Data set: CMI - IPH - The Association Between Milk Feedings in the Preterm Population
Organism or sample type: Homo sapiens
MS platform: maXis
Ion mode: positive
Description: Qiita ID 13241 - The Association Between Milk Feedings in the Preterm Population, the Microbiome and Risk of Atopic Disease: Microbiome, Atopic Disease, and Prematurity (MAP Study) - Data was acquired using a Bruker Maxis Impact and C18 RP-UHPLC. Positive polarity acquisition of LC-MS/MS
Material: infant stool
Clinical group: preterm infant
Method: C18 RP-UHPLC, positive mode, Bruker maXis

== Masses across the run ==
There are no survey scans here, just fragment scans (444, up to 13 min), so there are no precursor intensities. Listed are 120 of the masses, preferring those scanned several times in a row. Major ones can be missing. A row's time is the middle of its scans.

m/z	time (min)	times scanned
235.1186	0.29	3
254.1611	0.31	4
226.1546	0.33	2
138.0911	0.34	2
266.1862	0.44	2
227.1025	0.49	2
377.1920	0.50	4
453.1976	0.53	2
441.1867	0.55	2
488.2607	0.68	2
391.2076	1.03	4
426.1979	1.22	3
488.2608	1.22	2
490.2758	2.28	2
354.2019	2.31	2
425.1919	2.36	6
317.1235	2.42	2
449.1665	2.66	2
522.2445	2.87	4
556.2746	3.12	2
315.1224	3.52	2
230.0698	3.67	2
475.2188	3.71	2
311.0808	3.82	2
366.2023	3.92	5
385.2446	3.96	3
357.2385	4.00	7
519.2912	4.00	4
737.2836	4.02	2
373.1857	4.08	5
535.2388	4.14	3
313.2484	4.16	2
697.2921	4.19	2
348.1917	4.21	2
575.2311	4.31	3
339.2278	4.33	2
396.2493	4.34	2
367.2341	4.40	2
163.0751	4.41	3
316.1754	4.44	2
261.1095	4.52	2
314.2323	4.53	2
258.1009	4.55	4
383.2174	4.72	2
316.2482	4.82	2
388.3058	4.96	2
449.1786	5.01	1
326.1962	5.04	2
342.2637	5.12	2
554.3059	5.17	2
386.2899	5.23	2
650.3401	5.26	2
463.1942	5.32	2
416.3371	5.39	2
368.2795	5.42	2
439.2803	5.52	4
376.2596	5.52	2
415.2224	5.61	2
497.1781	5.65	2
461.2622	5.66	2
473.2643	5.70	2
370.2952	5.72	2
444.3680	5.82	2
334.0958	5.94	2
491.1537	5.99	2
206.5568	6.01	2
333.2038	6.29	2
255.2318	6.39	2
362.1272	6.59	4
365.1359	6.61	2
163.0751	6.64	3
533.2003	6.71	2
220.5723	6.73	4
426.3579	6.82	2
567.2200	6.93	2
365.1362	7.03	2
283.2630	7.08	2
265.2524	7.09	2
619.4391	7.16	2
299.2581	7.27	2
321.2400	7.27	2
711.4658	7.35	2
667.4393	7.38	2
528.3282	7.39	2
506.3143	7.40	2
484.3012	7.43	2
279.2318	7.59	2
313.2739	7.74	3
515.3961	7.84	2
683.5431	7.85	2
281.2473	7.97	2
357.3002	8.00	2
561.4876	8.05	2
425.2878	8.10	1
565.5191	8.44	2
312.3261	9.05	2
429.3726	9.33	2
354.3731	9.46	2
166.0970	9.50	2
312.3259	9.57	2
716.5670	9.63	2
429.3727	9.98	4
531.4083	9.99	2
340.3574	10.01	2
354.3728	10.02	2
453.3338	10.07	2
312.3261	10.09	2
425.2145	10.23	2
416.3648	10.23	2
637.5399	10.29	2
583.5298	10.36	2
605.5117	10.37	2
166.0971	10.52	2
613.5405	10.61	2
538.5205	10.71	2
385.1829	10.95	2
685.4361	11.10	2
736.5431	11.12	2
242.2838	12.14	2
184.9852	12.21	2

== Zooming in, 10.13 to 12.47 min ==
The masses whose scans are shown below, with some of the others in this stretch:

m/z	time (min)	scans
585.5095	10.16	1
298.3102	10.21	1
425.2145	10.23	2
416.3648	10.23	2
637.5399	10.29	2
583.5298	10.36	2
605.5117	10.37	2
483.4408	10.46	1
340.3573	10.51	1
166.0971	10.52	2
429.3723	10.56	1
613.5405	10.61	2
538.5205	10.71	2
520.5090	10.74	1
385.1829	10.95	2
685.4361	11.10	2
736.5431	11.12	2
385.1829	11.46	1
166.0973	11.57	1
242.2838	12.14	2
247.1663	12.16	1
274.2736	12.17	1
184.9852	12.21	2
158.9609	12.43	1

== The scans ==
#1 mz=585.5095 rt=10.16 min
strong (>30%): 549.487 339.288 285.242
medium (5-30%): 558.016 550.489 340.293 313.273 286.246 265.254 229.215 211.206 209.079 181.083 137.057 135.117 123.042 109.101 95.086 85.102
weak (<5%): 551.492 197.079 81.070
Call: Tentative composition C35H69O6+.
Fragment ions: 549.487 C35H65O4+; 339.288 C21H39O3+; 313.273 C19H37O3+; 285.242 C17H33O3+; 229.215 C14H29O2+; 211.206 C14H27O+; 135.117 C10H15+; 109.101 C8H13+; 95.086 C7H11+; 85.102 C6H13+; 81.070 C6H9+

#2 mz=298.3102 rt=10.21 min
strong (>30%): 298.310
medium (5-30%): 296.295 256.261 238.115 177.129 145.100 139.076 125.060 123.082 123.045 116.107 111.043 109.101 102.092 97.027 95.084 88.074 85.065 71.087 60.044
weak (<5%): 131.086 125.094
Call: Ion formula C19H40NO+; adduct and structure open. This scan alone may not settle the call.

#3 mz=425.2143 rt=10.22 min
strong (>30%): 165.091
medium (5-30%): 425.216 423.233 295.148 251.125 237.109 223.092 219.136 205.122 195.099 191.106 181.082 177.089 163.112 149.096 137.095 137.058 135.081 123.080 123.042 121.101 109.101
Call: Tentative composition C20H34NaO8+. This spectrum alone may not be enough to confirm it.
Fragment ions: 425.216 C20H34NaO8+ precursor; 251.125 C12H20NaO4+; 237.109 C11H18NaO4+; 219.136 C12H20NaO2+; 205.122 C13H17O2+; 195.099 C9H16NaO3+; 191.106 C12H15O2+; 181.082 C8H14NaO3+; 177.089 C9H14NaO2+; 165.091 C10H13O2+; 163.112 C11H15O+; 149.096 C10H13O+; 137.058 C6H10NaO2+; 135.081 C9H11O+; 123.080 C8H11O+; 123.042 C5H8NaO2+; 121.101 C9H13+; 109.101 C8H13+

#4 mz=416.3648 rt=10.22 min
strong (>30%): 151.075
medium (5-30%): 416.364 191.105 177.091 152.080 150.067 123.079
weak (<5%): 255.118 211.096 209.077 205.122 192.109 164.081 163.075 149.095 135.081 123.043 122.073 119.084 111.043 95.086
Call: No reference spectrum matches. Tentative formulas, best first: C24H51NO2P+ 0.10.

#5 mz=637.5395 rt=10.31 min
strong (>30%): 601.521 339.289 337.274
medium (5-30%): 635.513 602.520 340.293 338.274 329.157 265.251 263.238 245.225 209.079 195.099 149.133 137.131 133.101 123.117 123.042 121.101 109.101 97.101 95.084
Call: Tentative composition C39H73O6+.
Fragment ions: 339.289 C21H39O3+; 337.274 C21H37O3+; 245.225 C18H29+; 149.133 C11H17+; 133.101 C10H13+; 123.117 C9H15+; 121.101 C9H13+; 109.101 C8H13+; 97.101 C7H13+; 95.084 C7H11+

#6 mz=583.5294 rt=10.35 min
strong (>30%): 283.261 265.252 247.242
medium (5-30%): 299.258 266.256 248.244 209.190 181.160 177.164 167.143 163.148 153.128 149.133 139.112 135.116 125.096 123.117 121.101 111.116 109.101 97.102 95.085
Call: Likely formula C36H70O5 ([M+H]+, ion C36H71O5+). Likely class: Fatty Acyls.
Chance of each structure for C36H70O5 [M+H]+: 16% 12-(12-hydroxyoctadecanoyloxy)octadecanoic acid, CCCCCCC(O)CCCCCCCCCCC(=O)OC(CCCCCC)CCCCCCCCCCC(=O)O; 5% 12-(7-hydroxyoctadecanoyloxy)octadecanoic acid, CCCCCCCCCCCC(O)CCCCCC(=O)OC(CCCCCC)CCCCCCCCCCC(=O)O; 3% 8-hydroxyoctadecanoyl 8-hydroxyoctadecanoate, CCCCCCCCCCC(O)CCCCCCC(=O)OC(=O)CCCCCCC(O)CCCCCCCCCC; 76% not listed
Fragment ions: 299.258 C18H35O3+; 265.252 C18H33O+; 247.242 C18H31+; 209.190 C14H25O+; 177.164 C13H21+; 167.143 C11H19O+; 163.148 C12H19+; 153.128 C10H17O+; 149.133 C11H17+; 139.112 C9H15O+; 135.116 C10H15+; 125.096 C8H13O+; 123.117 C9H15+; 121.101 C9H13+; 111.116 C8H15+; 109.101 C8H13+; 97.102 C7H13+; 95.085 C7H11+

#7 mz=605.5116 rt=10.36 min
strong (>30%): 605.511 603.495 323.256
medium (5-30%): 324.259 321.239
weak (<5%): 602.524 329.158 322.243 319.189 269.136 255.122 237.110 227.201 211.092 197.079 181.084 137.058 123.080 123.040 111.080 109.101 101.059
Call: Appears at about the same time as scan 6, and together they fit one molecule, C36H70O5, as [M+H]+ there and [M+Na]+ here. So this ion is probably C36H70NaO5+.
Fragment ions: 605.511 C36H70NaO5+ precursor; 323.256 C18H36NaO3+; 321.239 C18H34NaO3+; 269.136 C12H22NaO5+; 237.110 C11H18NaO4+; 227.201 C14H27O2+; 197.079 C8H14NaO4+; 181.084 C8H14NaO3+; 137.058 C6H10NaO2+; 123.080 C8H11O+; 111.080 C7H11O+; 109.101 C8H13+; 101.059 C5H9O2+

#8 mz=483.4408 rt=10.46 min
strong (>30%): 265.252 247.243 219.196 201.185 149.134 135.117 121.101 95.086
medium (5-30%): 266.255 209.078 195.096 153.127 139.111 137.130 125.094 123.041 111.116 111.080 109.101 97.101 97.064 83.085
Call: Likely formula C30H58O4 ([M+H]+, ion C30H59O4+). Likely class: Fatty Acyls.
Chance of each structure for C30H58O4 [M+H]+: 16% 10-dodecanoyloxyoctadecanoic acid, CCCCCCCCCCCC(=O)OC(CCCCCCCC)CCCCCCCCC(=O)O; 8% 12-dodecanoyloxyoctadecanoic acid, CCCCCCCCCCCC(=O)OC(CCCCCC)CCCCCCCCCCC(=O)O; 4% 11-dodecanoyloxyoctadecanoic acid, CCCCCCCCCCCC(=O)OC(CCCCCCC)CCCCCCCCCC(=O)O; 4% FAHFA 30:0, CCCCCCCCCCCC(=O)OC(CCCCCCCCC)CCCCCCCC(=O)O; 3% 13-dodecanoyloxyoctadecanoic acid, CCCCCCCCCCCC(=O)OC(CCCCC)CCCCCCCCCCCC(=O)O; 65% not listed
Fragment ions: 265.252 C18H33O+; 247.243 C18H31+; 201.185 C12H25O2+; 153.127 C10H17O+; 139.111 C9H15O+; 135.117 C10H15+; 121.101 C9H13+; 111.116 C8H15+; 111.080 C7H11O+; 109.101 C8H13+; 97.101 C7H13+; 97.064 C6H9O+; 95.086 C7H11+; 83.085 C6H11+

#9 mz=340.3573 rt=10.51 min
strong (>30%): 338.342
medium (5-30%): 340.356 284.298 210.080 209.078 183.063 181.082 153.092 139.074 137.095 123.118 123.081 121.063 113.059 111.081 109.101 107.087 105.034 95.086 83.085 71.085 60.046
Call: Tentative composition C22H46NO+. This spectrum alone may not be enough to confirm it.

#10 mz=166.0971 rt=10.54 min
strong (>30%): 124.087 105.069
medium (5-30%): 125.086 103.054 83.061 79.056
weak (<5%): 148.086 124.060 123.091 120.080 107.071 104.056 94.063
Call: Tentative composition C8H12N3O+.
Fragment ions: 124.087 C6H10N3+; 83.061 C4H7N2+

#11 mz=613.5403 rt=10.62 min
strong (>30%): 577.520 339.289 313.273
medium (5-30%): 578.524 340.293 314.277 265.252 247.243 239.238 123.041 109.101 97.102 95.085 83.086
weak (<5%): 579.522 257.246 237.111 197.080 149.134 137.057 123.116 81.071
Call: Tentatively CCCCCCCCCCCCCCCC(=O)OC(CCCCCCCCCCC)CCCCCC(=O)OCC(O)CO or a related isomer (C37H72O6, [M+H]+).
Fragment ions: 339.289 C21H39O3+; 313.273 C19H37O3+; 265.252 C18H33O+; 123.116 C9H15+; 109.101 C8H13+; 97.102 C7H13+; 95.085 C7H11+; 83.086 C6H11+

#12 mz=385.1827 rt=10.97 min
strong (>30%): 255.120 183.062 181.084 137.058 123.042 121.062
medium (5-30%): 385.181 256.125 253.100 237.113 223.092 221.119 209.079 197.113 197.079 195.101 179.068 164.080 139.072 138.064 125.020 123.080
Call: Tentative composition C17H30NaO8+.
Fragment ions: 385.181 C17H30NaO8+ precursor; 255.120 C11H20NaO5+; 209.079 C9H14NaO4+; 197.079 C8H14NaO4+; 195.101 C11H15O3+; 183.062 C7H12NaO4+; 179.068 C8H12NaO3+; 139.072 C6H12NaO2+; 137.058 C6H10NaO2+; 125.020 C4H6NaO3+; 123.080 C8H11O+; 123.042 C5H8NaO2+; 121.062 C6H10NaO+

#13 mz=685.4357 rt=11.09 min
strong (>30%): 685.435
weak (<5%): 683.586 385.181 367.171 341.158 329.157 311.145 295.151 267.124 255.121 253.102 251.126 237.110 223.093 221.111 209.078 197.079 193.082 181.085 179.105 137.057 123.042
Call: Ion formula C42H63NaO4P+; adduct and structure open. Another ion of the same compound would help confirm this.

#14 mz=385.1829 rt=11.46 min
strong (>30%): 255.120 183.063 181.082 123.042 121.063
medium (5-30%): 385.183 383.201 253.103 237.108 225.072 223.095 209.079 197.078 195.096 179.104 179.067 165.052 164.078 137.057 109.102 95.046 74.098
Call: Tentative composition C17H30NaO8+.
Fragment ions: 385.183 C17H30NaO8+ precursor; 255.120 C11H20NaO5+; 237.108 C11H18NaO4+; 225.072 C9H14NaO5+; 223.095 C10H16NaO4+; 209.079 C9H14NaO4+; 197.078 C8H14NaO4+; 183.063 C7H12NaO4+; 181.082 C8H14NaO3+; 179.104 C9H16NaO2+; 165.052 C7H10NaO3+; 137.057 C6H10NaO2+; 123.042 C5H8NaO2+; 121.063 C6H10NaO+; 95.046 C4H8NaO+

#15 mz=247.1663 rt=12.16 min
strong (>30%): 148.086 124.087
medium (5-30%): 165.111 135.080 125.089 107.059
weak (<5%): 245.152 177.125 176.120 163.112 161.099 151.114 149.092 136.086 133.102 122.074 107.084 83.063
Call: Tentative composition C12H19N6+. This spectrum alone may not be enough to confirm it.
Fragment ions: 124.087 C6H10N3+

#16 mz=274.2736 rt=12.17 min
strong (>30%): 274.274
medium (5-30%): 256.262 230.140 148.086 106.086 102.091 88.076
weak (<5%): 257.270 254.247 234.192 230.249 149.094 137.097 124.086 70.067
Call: Ion formula C16H36NO2+; adduct and structure open.

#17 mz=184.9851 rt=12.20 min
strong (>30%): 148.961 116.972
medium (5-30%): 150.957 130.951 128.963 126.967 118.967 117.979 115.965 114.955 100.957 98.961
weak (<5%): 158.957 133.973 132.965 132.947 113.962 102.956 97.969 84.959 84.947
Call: Likely inorganic or metal-containing ion.

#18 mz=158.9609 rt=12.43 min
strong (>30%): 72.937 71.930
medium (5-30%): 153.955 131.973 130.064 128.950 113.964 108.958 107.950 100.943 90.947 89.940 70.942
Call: Likely inorganic or metal-containing ion.

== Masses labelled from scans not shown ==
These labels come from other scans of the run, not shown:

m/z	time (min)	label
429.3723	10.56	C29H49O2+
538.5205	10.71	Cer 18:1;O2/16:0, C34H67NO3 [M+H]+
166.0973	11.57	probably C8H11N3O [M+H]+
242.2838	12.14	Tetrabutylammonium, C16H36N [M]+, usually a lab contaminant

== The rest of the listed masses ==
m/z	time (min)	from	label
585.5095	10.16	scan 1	tentatively C35H69O6+
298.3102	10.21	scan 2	probably C19H40NO+
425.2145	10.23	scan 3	tentatively C20H34NaO8+
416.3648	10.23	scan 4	unassigned
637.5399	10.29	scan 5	tentatively C39H73O6+
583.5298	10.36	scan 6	probably C36H70O5 [M+H]+
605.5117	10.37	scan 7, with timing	probably [M+Na]+ of the molecule that gives 583.5298 (C36H70O5)
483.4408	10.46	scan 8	probably C30H58O4 [M+H]+
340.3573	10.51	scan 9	tentatively C22H46NO+
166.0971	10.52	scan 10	tentatively C8H12N3O+
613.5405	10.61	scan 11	tentatively CCCCCCCCCCCCCCCC(=O)OC(CCCCCCCCCCC)CCCCCC(=O)OCC(O)CO or an isomer, C37H72O6 [M+H]+
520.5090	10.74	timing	probably [M+H-H2O]+ of the molecule that gives 538.5205 (Cer 18:1;O2/16:0)
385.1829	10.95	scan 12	tentatively C17H30NaO8+
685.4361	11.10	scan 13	probably C42H63NaO4P+
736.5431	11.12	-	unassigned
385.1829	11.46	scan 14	tentatively C17H30NaO8+
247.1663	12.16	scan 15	tentatively C12H19N6+
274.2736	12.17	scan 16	probably C16H36NO2+
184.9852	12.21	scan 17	probably an inorganic or metal-containing ion
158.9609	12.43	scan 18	probably an inorganic or metal-containing ion

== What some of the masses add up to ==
- At 10.36 min, 2 masses probably come from one molecule, C36H70O5: 583.5298 [M+H]+ and 605.5117 [M+Na]+.
- At 10.71 min, 2 masses probably come from one molecule, Cer 18:1;O2/16:0 (C34H67NO3): 538.5205 [M+H]+ and 520.5090 [M+H-H2O]+.